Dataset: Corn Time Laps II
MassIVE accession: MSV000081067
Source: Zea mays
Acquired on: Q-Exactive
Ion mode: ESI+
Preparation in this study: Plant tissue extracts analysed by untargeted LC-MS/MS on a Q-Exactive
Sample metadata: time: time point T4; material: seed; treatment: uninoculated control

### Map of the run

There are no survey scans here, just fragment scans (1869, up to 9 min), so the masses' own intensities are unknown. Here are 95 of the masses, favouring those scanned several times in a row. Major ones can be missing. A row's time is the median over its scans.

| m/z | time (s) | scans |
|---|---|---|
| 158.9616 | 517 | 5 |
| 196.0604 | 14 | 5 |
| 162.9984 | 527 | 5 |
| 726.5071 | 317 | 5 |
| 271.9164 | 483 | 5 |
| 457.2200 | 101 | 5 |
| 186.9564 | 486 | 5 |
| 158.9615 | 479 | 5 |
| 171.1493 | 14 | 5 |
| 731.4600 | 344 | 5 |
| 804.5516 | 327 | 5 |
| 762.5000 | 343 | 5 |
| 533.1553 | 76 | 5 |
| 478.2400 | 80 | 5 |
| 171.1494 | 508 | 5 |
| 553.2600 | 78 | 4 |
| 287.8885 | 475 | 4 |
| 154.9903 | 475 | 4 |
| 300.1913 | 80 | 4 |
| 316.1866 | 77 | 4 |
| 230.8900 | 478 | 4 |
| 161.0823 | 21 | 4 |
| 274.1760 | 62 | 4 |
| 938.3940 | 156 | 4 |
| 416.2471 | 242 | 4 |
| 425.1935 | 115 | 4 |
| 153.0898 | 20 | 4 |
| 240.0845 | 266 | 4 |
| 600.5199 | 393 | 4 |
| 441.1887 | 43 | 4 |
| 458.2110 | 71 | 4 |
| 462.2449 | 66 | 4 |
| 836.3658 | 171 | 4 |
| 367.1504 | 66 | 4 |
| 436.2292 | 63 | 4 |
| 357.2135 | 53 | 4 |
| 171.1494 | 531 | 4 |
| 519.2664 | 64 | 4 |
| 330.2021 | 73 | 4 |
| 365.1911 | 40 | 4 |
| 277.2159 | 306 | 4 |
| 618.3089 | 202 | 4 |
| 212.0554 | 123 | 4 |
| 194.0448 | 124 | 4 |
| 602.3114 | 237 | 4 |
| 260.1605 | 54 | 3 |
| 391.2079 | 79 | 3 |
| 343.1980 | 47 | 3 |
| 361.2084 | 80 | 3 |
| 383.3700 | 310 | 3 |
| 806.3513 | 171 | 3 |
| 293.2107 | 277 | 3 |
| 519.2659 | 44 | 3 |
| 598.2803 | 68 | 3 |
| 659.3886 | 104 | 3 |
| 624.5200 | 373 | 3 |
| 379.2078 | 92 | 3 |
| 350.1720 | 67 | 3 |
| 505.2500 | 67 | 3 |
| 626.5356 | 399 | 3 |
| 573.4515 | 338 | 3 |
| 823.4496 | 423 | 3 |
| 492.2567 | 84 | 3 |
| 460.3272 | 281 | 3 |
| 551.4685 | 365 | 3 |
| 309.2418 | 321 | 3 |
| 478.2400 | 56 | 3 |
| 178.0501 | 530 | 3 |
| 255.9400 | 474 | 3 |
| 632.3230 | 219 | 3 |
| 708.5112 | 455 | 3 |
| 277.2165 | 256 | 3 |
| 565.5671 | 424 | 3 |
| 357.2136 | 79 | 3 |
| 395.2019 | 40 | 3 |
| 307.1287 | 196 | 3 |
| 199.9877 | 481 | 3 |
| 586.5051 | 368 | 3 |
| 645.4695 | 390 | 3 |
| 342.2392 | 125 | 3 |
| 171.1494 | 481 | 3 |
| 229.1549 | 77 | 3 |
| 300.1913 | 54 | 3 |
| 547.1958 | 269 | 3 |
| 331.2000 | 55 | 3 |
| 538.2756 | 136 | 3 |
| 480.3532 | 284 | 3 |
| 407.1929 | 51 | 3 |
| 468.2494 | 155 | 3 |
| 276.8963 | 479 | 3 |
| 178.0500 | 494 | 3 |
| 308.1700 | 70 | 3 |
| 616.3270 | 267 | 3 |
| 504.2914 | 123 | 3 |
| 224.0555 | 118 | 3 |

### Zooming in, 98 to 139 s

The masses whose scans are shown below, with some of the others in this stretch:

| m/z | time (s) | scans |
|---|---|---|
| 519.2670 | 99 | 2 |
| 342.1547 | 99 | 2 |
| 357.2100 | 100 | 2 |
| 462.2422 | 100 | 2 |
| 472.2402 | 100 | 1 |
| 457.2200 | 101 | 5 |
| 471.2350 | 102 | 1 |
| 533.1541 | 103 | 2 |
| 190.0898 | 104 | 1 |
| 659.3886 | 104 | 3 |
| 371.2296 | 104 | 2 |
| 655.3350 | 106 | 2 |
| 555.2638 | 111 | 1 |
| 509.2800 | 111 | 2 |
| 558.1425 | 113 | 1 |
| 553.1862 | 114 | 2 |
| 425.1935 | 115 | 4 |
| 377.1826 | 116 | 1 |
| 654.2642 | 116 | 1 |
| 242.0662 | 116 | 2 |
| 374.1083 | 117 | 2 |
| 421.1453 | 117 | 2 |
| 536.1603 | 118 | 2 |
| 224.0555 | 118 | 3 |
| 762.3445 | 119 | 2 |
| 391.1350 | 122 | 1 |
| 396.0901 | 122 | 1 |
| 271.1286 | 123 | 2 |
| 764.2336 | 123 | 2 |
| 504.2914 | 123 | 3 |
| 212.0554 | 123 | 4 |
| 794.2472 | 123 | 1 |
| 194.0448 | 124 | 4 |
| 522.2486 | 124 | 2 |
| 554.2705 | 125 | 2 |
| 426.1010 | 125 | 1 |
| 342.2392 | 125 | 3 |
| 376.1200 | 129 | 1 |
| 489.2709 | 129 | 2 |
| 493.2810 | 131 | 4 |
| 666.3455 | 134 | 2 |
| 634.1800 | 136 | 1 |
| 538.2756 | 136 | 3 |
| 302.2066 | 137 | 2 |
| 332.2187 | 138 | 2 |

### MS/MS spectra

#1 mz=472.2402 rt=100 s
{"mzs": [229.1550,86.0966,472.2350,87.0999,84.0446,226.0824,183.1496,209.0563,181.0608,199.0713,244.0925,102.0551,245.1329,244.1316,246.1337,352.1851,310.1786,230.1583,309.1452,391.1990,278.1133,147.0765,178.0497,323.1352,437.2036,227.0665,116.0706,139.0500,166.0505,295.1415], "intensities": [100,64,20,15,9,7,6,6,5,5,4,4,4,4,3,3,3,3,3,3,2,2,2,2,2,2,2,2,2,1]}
Low-mass fragments fit 86.0966 C5H12N+, 84.0446 C4H6NO+. Commonly read as 86.0966 (leucine or isoleucine immonium), though other structures fit.

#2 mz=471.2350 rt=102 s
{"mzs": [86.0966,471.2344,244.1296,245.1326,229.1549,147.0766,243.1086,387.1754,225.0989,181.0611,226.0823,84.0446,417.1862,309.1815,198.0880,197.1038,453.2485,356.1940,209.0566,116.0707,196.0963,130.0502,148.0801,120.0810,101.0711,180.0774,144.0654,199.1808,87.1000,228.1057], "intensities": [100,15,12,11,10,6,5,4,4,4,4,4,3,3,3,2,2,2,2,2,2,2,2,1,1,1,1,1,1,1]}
Ion formula probably C22H35N2O9+. Another ion of the same compound would help confirm this. Confidence 0.68.
Assigned peaks:
- 86.0966 C5H12N+
- 147.0766 C5H11N2O3+
- 229.1549 C11H21N2O3+
- 243.1086 C8H19O8+
- 245.1326 C19H17+
- 387.1754 C17H27N2O8+
- 471.2344 precursor

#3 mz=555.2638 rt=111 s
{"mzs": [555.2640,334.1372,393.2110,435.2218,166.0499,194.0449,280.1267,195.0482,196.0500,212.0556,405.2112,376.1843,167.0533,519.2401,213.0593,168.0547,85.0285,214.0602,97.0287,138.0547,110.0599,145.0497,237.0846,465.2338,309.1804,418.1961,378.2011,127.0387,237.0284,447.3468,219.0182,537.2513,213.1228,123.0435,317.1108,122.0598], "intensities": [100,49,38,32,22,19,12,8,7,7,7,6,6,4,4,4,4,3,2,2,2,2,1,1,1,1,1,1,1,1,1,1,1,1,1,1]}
Ion C23H40N4NaO10+, likely [M+Na]+ of C23H40N4O10; structure open. Another ion of the same compound would help confirm this. Confidence 0.82.
Assigned peaks:
- 85.0285 C4H5O2+
- 97.0287 C5H5O2+
- 166.0499 C8H8NO3+
- 194.0449 C9H8NO4+
- 196.0500 C11H6N3O+
- 212.0556 C9H10NO5+
- 213.0593 C5H10N4NaO4+
- 280.1267 C11H19N3NaO4+
- 334.1372 C14H21N3NaO5+
- 376.1843 C17H27N3NaO5+
- 393.2110 C17H30N4NaO5+
- 555.2640 precursor

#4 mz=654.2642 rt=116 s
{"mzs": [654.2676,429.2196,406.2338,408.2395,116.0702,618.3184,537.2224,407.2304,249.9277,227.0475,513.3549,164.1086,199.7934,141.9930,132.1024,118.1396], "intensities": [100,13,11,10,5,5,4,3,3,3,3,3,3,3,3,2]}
Low-mass fragments fit 132.1024 C6H14NO2+, 116.0702 C5H10NO2+.

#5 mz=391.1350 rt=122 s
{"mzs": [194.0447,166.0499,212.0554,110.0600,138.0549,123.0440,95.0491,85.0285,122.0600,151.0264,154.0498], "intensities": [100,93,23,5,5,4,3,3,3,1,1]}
Likely DIMBOA + O-Hex, COc1ccc2c(c1)OC(OC1OC(CO)C(O)C(O)C1O)C(=O)N2O or a close isomer (C15H19NO10, [M+NH4]+). Confidence 0.90. Class: Organooxygen compounds.
Assigned peaks:
- 110.0600 C6H8NO+
- 123.0440 C7H7O2+
- 138.0549 C7H8NO2+
- 166.0499 C8H8NO3+
- 194.0447 C9H8NO4+
- 212.0554 C9H10NO5+

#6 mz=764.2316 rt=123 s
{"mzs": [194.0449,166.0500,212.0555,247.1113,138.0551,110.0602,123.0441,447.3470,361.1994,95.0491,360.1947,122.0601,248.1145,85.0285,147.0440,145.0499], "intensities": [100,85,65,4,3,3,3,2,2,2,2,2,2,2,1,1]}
Appears at about the same time as scan 5, and the two masses fit one molecule, C15H19NO10, as [M+NH4]+ there and [2M+NH4]+ here. That would make the ion C30H42N3O20+.
Assigned peaks:
- 166.0500 C8H8NO3+
- 194.0449 C9H8NO4+
- 212.0555 C9H10NO5+

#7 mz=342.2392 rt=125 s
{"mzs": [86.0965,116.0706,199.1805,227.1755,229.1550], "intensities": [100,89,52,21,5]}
[M+H]+ of C17H31N3O4; a weak lead is Ile-Ile-Pro, CCC(C)C(N)C(=O)NC(C(=O)N1CCCC1C(=O)O)C(C)CC or something close to it. Confidence 0.53. Class: Carboxylic acids and derivatives.
Assigned peaks:
- 86.0965 C5H12N+
- 116.0706 C5H10NO2+
- 199.1805 C11H23N2O+
- 227.1755 C12H23N2O2+
- 229.1550 C11H21N2O3+
Chance of each structure for C17H31N3O4 [M+H]+:
- Ile-Ile-Pro, CCC(C)C(N)C(=O)NC(C(=O)N1CCCC1C(=O)O)C(C)CC 0.25
- Ile-Leu-Pro, CCC(C)C(N)C(=O)NC(CC(C)C)C(=O)N1CCCC1C(=O)O 0.08
- Leu-Ile-Pro, CCC(C)C(NC(=O)C(N)CC(C)C)C(=O)N1CCCC1C(=O)O 0.05
- Leu-Leu-Pro, CC(C)CC(N)C(=O)NC(CC(C)C)C(=O)N1CCCC1C(=O)O 0.05
- something else 0.57

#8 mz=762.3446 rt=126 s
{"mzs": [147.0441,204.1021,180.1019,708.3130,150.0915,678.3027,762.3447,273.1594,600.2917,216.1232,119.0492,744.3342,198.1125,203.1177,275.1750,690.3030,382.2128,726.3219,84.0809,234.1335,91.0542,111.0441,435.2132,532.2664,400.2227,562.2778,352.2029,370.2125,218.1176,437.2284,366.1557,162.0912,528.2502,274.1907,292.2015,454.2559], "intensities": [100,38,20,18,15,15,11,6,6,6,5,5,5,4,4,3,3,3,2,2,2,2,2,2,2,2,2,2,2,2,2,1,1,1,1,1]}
Ion formula probably C37H52N3O14+. Confidence 0.69.
Assigned peaks:
- 119.0492 C8H7O+
- 147.0441 C9H7O2+
- 150.0915 C9H12NO+
- 180.1019 C10H14NO2+
- 198.1125 C10H16NO3+
- 203.1177 C12H15N2O+
- 204.1021 C12H14NO2+
- 216.1232 C10H18NO4+
- 273.1594 C16H21N2O2+
- 600.2917 C31H42N3O9+
- 678.3027 C36H44N3O10+
- 708.3130 C37H46N3O11+
- 744.3342 C37H50N3O13+
- 762.3447 precursor
Chance of each structure for C37H51N3O14 [M+H]+:
- O=C(C=Cc1ccc(OC2OC(CO)C(O)C(O)C2O)cc1)NCCCCNCCCNC(=O)C=Cc1ccc(OC2OC(CO)C(O)C(O)C2O)cc1 (in silico) 0.09
- O=C(C=Cc1ccc(O)cc1)NCCCN(CCCCNCC(=O)C(O)C(OC1OC(CO)C(O)C(O)C1O)C(O)CO)C(=O)C=Cc1ccc(O)cc1 (in silico) 0.05
- something else 0.86

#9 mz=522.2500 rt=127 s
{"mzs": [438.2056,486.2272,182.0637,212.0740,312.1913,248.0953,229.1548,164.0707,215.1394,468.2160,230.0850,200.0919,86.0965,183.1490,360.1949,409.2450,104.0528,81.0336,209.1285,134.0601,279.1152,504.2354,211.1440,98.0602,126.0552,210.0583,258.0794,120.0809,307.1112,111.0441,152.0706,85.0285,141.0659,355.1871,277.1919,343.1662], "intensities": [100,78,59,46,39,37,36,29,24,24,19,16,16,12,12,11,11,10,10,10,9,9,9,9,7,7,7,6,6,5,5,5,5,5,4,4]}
Ion C22H40N3O9S+, likely [M+H]+ of C22H39N3O9S; structure open. A better scan would help confirm this. Confidence 0.76.
Assigned peaks:
- 81.0336 C5H5O+
- 85.0285 C4H5O2+
- 86.0965 C5H12N+
- 98.0602 C5H8NO+
- 104.0528 C4H10NS+
- 111.0441 C6H7O2+
- 120.0809 C8H10N+
- 126.0552 C6H8NO2+
- 134.0601 C8H8NO+
- 141.0659 C6H9N2O2+
- 152.0706 C8H10NO2+
- 164.0707 C9H10NO2+
- 182.0637 C9H12NOS+
- 183.1490 C10H19N2O+
- 200.0919 C9H14NO4+
- 209.1285 C11H17N2O2+
- 210.0583 C10H12NO2S+
- 211.1440 C11H19N2O2+
- 212.0740 C10H14NO2S+
- 215.1394 C10H19N2O3+
- 229.1548 C11H21N2O3+
- 230.0850 C10H16NO3S+
- 248.0953 C10H18NO4S+
- 258.0794 C11H16NO4S+
- 277.1919 C16H25N2O2+
- 279.1152 C14H19N2O2S+
- 312.1913 C15H26N3O4+
- 343.1662 C19H23N2O4+
- 355.1871 C17H27N2O6+
- 360.1949 C16H30N3O4S+
- 409.2450 C19H37O9+
- 438.2056 C21H32N3O5S+
- 468.2160 C22H34N3O6S+
- 486.2272 C22H36N3O7S+
- 504.2354 C22H38N3O8S+
Chance of each structure for C22H39N3O9S [M+H]+:
- CSCCC(NC(=O)C1CCCN1C(=O)C(CC(C)C)NCC(=O)C(O)C(O)C(O)CO)C(=O)O (in silico) 0.10
- something else 0.90

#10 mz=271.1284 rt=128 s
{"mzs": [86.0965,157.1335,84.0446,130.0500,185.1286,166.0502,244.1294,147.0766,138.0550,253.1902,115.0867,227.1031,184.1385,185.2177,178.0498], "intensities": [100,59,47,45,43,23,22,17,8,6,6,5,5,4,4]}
Ion formula probably C12H19N2O5+. Confidence 0.63.
Assigned peaks:
- 84.0446 C4H6NO+
- 86.0965 C5H12N+
- 115.0867 C5H11N2O+
- 130.0500 C5H8NO3+
- 138.0550 C7H8NO2+
- 147.0766 C5H11N2O3+
- 157.1335 C8H17N2O+
- 166.0502 C8H8NO3+
- 178.0498 C9H8NO3+
- 185.1286 C9H17N2O2+
- 227.1031 C10H15N2O4+

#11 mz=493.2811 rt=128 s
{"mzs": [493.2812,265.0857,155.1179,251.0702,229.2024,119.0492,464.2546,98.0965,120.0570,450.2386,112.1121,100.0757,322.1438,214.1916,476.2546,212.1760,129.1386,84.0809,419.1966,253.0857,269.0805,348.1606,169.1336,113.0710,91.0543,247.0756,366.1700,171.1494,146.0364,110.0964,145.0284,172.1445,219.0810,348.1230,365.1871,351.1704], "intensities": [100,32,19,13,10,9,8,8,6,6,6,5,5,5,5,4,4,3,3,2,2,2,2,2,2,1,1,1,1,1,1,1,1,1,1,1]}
[M+H]+ of C28H36N4O4; a weak lead is O=C1C2c3cc(ccc3OC2c2ccc(O)cc2)C2CC(O)=NCCCN1CCCCNCCCN2 or something close to it. Confidence 0.52. Class: 2-arylbenzofuran flavonoids.
Assigned peaks:
- 84.0809 C5H10N+
- 91.0543 C7H7+
- 98.0965 C6H12N+
- 100.0757 C5H10NO+
- 112.1121 C7H14N+
- 113.0710 C5H9N2O+
- 119.0492 C8H7O+
- 120.0570 C8H8O+•
- 129.1386 C7H17N2+
- 155.1179 C8H15N2O+
- 169.1336 C9H17N2O+
- 212.1760 C11H22N3O+
- 214.1916 C11H24N3O+
- 229.2024 C11H25N4O+
- 247.0756 C17H11O2+
- 251.0702 C16H11O3+
- 253.0857 C16H13O3+
- 265.0857 C17H13O3+
- 269.0805 C16H13O4+
- 322.1438 C20H20NO3+
- 348.1606 C22H22NO3+
- 419.1966 C25H27N2O4+
- 450.2386 C26H32N3O4+
- 464.2546 C27H34N3O4+
- 476.2546 C28H34N3O4+
- 493.2812 precursor
Chance of each structure for C28H36N4O4 [M+H]+:
- O=C1C2c3cc(ccc3OC2c2ccc(O)cc2)C2CC(O)=NCCCN1CCCCNCCCN2 0.35
- O=C1CC2NCCCNCCCCN(CCCN1)C(=O)C=Cc1ccc(O)c(c1)Oc1ccc2cc1 0.12
- O=C1CC2NCCCNCCCCN(CCCN1)C(=O)C1c3c(cccc32)OC1c1ccc(O)cc1 0.11
- O=C1CC2NCCCCNCCCN(CCCN1)C(=O)C1c3cc2ccc3OC1c1ccc(O)cc1 0.06
- something else 0.36

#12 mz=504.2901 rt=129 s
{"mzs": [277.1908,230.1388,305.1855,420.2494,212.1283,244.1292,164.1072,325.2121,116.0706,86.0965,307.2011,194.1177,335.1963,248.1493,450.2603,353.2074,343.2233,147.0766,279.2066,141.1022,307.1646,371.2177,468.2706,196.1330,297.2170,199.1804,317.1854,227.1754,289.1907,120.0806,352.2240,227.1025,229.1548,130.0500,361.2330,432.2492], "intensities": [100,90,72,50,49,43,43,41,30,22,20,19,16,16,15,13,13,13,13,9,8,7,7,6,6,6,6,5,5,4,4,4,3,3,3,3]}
Ion formula probably C23H42N3O9+. Confidence 0.68.
Assigned peaks:
- 86.0965 C5H12N+
- 116.0706 C5H10NO2+
- 120.0806 C8H10N+
- 141.1022 C7H13N2O+
- 147.0766 C5H11N2O3+
- 164.1072 C10H14NO+
- 194.1177 C11H16NO2+
- 196.1330 C11H18NO2+
- 199.1804 C11H23N2O+
- 212.1283 C11H18NO3+
- 227.1754 C12H23N2O2+
- 230.1388 C11H20NO4+
- 244.1292 C10H18N3O4+
- 248.1493 C11H22NO5+
- 277.1908 C16H25N2O2+
- 279.2066 C16H27N2O2+
- 297.2170 C16H29N2O3+
- 307.2011 C17H27N2O3+
- 325.2121 C17H29N2O4+
- 343.2233 C17H31N2O5+
- 352.2240 C18H30N3O4+
- 353.2074 C18H29N2O5+
- 371.2177 C18H31N2O6+
- 420.2494 C22H34N3O5+
- 450.2603 C23H36N3O6+
- 468.2706 C23H38N3O7+

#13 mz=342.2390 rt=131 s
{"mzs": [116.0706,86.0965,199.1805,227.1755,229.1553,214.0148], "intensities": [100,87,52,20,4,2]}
[M+H]+ of C17H31N3O4; a weak lead is Ile-Ile-Pro, CCC(C)C(N)C(=O)NC(C(=O)N1CCCC1C(=O)O)C(C)CC or something close to it. Confidence 0.53. Class: Carboxylic acids and derivatives.
Assigned peaks:
- 86.0965 C5H12N+
- 116.0706 C5H10NO2+
- 199.1805 C11H23N2O+
- 227.1755 C12H23N2O2+
- 229.1553 C11H21N2O3+
Chance of each structure for C17H31N3O4 [M+H]+:
- Ile-Ile-Pro, CCC(C)C(N)C(=O)NC(C(=O)N1CCCC1C(=O)O)C(C)CC 0.25
- Ile-Leu-Pro, CCC(C)C(N)C(=O)NC(CC(C)C)C(=O)N1CCCC1C(=O)O 0.08
- Leu-Ile-Pro, CCC(C)C(NC(=O)C(N)CC(C)C)C(=O)N1CCCC1C(=O)O 0.05
- Leu-Leu-Pro, CC(C)CC(N)C(=O)NC(CC(C)C)C(=O)N1CCCC1C(=O)O 0.05
- something else 0.57

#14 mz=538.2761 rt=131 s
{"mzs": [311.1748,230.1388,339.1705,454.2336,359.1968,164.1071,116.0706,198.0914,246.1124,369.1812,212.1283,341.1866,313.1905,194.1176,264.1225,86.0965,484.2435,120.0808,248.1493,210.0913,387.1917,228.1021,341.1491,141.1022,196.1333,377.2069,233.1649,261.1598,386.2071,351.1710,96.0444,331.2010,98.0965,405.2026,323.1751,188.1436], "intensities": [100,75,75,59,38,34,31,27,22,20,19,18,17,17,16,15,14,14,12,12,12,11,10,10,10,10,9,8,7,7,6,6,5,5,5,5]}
Ion C26H40N3O9+, likely [M+H]+ of C26H39N3O9; structure open. Confidence 0.76.
Assigned peaks:
- 86.0965 C5H12N+
- 96.0444 C5H6NO+
- 98.0965 C6H12N+
- 116.0706 C5H10NO2+
- 120.0808 C8H10N+
- 141.1022 C7H13N2O+
- 164.1071 C10H14NO+
- 188.1436 C13H18N+
- 194.1176 C11H16NO2+
- 196.1333 C11H18NO2+
- 198.0914 C13H12NO+
- 210.0913 C14H12NO+
- 212.1283 C11H18NO3+
- 228.1021 C14H14NO2+
- 230.1388 C11H20NO4+
- 233.1649 C14H21N2O+
- 246.1124 C14H16NO3+
- 248.1493 C11H22NO5+
- 261.1598 C15H21N2O2+
- 264.1225 C14H18NO4+
- 311.1748 C19H23N2O2+
- 313.1905 C19H25N2O2+
- 331.2010 C19H27N2O3+
- 341.1866 C20H25N2O3+
- 359.1968 C20H27N2O4+
- 377.2069 C20H29N2O5+
- 386.2071 C21H28N3O4+
- 387.1917 C21H27N2O5+
- 405.2026 C21H29N2O6+
- 454.2336 C25H32N3O5+
- 484.2435 C26H34N3O6+
Chance of each structure for C26H39N3O9 [M+H]+:
- CC(C)CC(NCC(=O)C(O)C(O)C(O)CO)C(=O)NC(Cc1ccccc1)C(=O)N1CCCC1C(=O)O (in silico) 0.10
- something else 0.90

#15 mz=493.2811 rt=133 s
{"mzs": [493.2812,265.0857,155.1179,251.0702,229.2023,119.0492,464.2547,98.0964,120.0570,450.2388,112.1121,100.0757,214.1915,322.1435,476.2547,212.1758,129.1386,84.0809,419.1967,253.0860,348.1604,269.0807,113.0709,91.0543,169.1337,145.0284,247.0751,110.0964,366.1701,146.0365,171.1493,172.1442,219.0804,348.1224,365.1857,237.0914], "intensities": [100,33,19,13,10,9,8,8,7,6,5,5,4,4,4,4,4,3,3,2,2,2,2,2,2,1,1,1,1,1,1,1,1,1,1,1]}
[M+H]+ of C28H36N4O4; a weak lead is O=C1C2c3cc(ccc3OC2c2ccc(O)cc2)C2CC(O)=NCCCN1CCCCNCCCN2 or something close to it. Confidence 0.52. Class: 2-arylbenzofuran flavonoids.
Assigned peaks:
- 84.0809 C5H10N+
- 91.0543 C7H7+
- 98.0964 C6H12N+
- 100.0757 C5H10NO+
- 112.1121 C7H14N+
- 113.0709 C5H9N2O+
- 119.0492 C8H7O+
- 120.0570 C8H8O+•
- 129.1386 C7H17N2+
- 155.1179 C8H15N2O+
- 169.1337 C9H17N2O+
- 212.1758 C11H22N3O+
- 214.1915 C11H24N3O+
- 229.2023 C11H25N4O+
- 251.0702 C16H11O3+
- 253.0860 C16H13O3+
- 265.0857 C17H13O3+
- 269.0807 C16H13O4+
- 322.1435 C20H20NO3+
- 348.1604 C22H22NO3+
- 419.1967 C25H27N2O4+
- 450.2388 C26H32N3O4+
- 464.2547 C27H34N3O4+
- 476.2547 C28H34N3O4+
- 493.2812 precursor
Chance of each structure for C28H36N4O4 [M+H]+:
- O=C1C2c3cc(ccc3OC2c2ccc(O)cc2)C2CC(O)=NCCCN1CCCCNCCCN2 0.35
- O=C1CC2NCCCNCCCCN(CCCN1)C(=O)C=Cc1ccc(O)c(c1)Oc1ccc2cc1 0.12
- O=C1CC2NCCCNCCCCN(CCCN1)C(=O)C1c3c(cccc32)OC1c1ccc(O)cc1 0.11
- O=C1CC2NCCCCNCCCN(CCCN1)C(=O)C1c3cc2ccc3OC1c1ccc(O)cc1 0.06
- something else 0.36

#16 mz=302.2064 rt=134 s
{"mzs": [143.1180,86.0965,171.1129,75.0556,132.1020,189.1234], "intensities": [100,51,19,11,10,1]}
Ion C14H28N3O4+, likely [M+H]+ of C14H27N3O4; structure open. Confidence 0.99.
Assigned peaks:
- 75.0556 C2H7N2O+
- 86.0965 C5H12N+
- 132.1020 C6H14NO2+
- 143.1180 C7H15N2O+
- 171.1129 C8H15N2O2+
Chance of each structure for C14H27N3O4 [M+H]+:
- Gly-Ile-Ile, CCC(C)C(NC(=O)C(NC(=O)CN)C(C)CC)C(=O)O 0.17
- Gly-Leu-Ile, CCC(C)C(NC(=O)C(CC(C)C)NC(=O)CN)C(=O)O 0.05
- Gly-Ile-Leu, CCC(C)C(NC(=O)CN)C(=O)NC(CC(C)C)C(=O)O 0.04
- something else 0.74

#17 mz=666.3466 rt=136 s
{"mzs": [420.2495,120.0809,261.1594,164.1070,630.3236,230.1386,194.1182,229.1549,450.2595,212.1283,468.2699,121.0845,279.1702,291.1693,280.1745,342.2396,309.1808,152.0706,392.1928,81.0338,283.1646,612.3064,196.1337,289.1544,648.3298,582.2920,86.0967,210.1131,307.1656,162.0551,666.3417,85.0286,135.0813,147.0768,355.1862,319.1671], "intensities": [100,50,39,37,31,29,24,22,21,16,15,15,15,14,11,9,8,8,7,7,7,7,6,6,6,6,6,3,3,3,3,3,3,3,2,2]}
Mass differences fit 2 H2O to 630.3236. Low-mass fragments fit 120.0809 C8H10N+, 86.0967 C5H12N+, 81.0338 C5H5O+. Commonly read as 120.0809 (phenylalanine immonium), though other structures fit.

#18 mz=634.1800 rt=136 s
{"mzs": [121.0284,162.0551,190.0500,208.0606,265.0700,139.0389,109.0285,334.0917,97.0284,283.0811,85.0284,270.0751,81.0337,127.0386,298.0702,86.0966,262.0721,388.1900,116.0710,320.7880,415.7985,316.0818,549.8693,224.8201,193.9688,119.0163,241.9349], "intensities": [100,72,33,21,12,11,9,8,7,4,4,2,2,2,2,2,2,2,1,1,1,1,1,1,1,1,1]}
Tentative formulas, best first: C29H32NO15+ 0.27.

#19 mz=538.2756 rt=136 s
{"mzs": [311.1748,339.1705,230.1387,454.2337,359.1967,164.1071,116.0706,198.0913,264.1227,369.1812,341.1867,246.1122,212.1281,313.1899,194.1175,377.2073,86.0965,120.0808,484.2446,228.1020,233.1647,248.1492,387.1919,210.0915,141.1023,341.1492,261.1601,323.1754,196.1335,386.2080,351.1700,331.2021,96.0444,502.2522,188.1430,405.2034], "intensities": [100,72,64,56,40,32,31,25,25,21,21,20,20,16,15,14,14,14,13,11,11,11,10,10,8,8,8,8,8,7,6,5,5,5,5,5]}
Ion C26H40N3O9+, likely [M+H]+ of C26H39N3O9; structure open. Confidence 0.76.
Assigned peaks:
- 86.0965 C5H12N+
- 96.0444 C5H6NO+
- 116.0706 C5H10NO2+
- 120.0808 C8H10N+
- 141.1023 C7H13N2O+
- 164.1071 C10H14NO+
- 188.1430 C13H18N+
- 194.1175 C11H16NO2+
- 196.1335 C11H18NO2+
- 198.0913 C13H12NO+
- 210.0915 C14H12NO+
- 212.1281 C11H18NO3+
- 228.1020 C14H14NO2+
- 230.1387 C11H20NO4+
- 233.1647 C14H21N2O+
- 246.1122 C14H16NO3+
- 248.1492 C11H22NO5+
- 261.1601 C15H21N2O2+
- 264.1227 C14H18NO4+
- 311.1748 C19H23N2O2+
- 313.1899 C19H25N2O2+
- 331.2021 C19H27N2O3+
- 341.1867 C20H25N2O3+
- 359.1967 C20H27N2O4+
- 377.2073 C20H29N2O5+
- 386.2080 C21H28N3O4+
- 387.1919 C21H27N2O5+
- 405.2034 C21H29N2O6+
- 454.2337 C25H32N3O5+
- 484.2446 C26H34N3O6+
- 502.2522 C26H36N3O7+
Chance of each structure for C26H39N3O9 [M+H]+:
- CC(C)CC(NCC(=O)C(O)C(O)C(O)CO)C(=O)NC(Cc1ccccc1)C(=O)N1CCCC1C(=O)O (in silico) 0.10
- something else 0.90

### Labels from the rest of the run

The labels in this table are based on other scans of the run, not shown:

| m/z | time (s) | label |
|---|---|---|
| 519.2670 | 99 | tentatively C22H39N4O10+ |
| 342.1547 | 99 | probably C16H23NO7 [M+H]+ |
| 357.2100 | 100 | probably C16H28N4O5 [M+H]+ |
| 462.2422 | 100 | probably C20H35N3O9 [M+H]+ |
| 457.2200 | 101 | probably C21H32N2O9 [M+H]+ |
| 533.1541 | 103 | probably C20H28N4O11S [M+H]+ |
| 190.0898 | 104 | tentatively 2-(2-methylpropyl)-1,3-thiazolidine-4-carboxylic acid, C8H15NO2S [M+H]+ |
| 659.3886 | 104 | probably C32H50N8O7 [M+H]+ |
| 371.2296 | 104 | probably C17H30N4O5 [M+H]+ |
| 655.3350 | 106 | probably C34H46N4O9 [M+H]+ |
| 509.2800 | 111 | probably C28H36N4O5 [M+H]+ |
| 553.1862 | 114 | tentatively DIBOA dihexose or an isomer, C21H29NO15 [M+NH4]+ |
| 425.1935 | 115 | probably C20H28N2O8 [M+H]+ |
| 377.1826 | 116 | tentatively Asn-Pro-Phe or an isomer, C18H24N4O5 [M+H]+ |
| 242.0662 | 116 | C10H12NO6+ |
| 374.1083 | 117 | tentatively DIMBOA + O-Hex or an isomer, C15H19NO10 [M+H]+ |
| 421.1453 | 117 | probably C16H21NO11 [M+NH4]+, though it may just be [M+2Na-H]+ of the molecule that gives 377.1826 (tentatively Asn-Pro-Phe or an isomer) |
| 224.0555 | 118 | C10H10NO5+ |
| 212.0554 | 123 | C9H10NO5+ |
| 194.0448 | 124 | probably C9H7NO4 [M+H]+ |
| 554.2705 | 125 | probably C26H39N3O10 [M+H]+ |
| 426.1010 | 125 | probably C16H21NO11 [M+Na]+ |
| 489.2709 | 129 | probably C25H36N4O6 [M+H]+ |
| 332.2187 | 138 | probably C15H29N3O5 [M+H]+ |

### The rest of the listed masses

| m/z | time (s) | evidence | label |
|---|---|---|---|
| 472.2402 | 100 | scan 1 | unassigned |
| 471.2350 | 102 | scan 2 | tentatively C22H35N2O9+ |
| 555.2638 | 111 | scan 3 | probably C23H40N4O10 [M+Na]+ |
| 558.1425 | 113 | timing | probably [M+Na]+ of the molecule that gives 553.1862 (tentatively DIBOA dihexose or an isomer) |
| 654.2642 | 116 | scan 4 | unassigned |
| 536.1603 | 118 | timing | probably [M+H]+ of the molecule that gives 553.1862 (tentatively DIBOA dihexose or an isomer) |
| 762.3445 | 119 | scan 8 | tentatively C37H52N3O14+ |
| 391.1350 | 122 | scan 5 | likely DIMBOA + O-Hex or an isomer, C15H19NO10 [M+NH4]+ |
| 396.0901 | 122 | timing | probably [M+Na]+ of the molecule that gives 391.1350 (likely DIMBOA + O-Hex or an isomer) |
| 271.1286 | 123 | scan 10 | tentatively C12H19N2O5+ |
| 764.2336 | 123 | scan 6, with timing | probably [2M+NH4]+ of the molecule that gives 391.1350 (likely DIMBOA + O-Hex or an isomer) |
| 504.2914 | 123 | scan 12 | tentatively C23H42N3O9+ |
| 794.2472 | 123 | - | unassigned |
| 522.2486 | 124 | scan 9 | probably C22H39N3O9S [M+H]+ |
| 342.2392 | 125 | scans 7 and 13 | tentatively Ile-Ile-Pro or an isomer, C17H31N3O4 [M+H]+ |
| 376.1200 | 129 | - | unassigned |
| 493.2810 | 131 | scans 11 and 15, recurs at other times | tentatively O=C1C2c3cc(ccc3OC2c2ccc(O)cc2)C2CC(O)=NCCCN1CCCCNCCCN2 or an isomer, C28H36N4O4 [M+H]+ (perhaps background, or a peak's tail) |
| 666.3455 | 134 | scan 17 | unassigned |
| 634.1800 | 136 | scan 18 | unassigned |
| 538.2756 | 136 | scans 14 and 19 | probably C26H39N3O9 [M+H]+ |
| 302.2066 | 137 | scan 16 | probably C14H27N3O4 [M+H]+ |

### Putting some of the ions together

- At 114 s, 3 masses probably come from one molecule, tentatively DIBOA dihexose or an isomer (C21H29NO15): 553.1862 [M+NH4]+, 536.1603 [M+H]+ and 558.1425 [M+Na]+.
- At 122 s, 3 masses probably come from one molecule, likely DIMBOA + O-Hex or an isomer (C15H19NO10): 391.1350 [M+NH4]+, 396.0901 [M+Na]+ and 764.2336 [2M+NH4]+.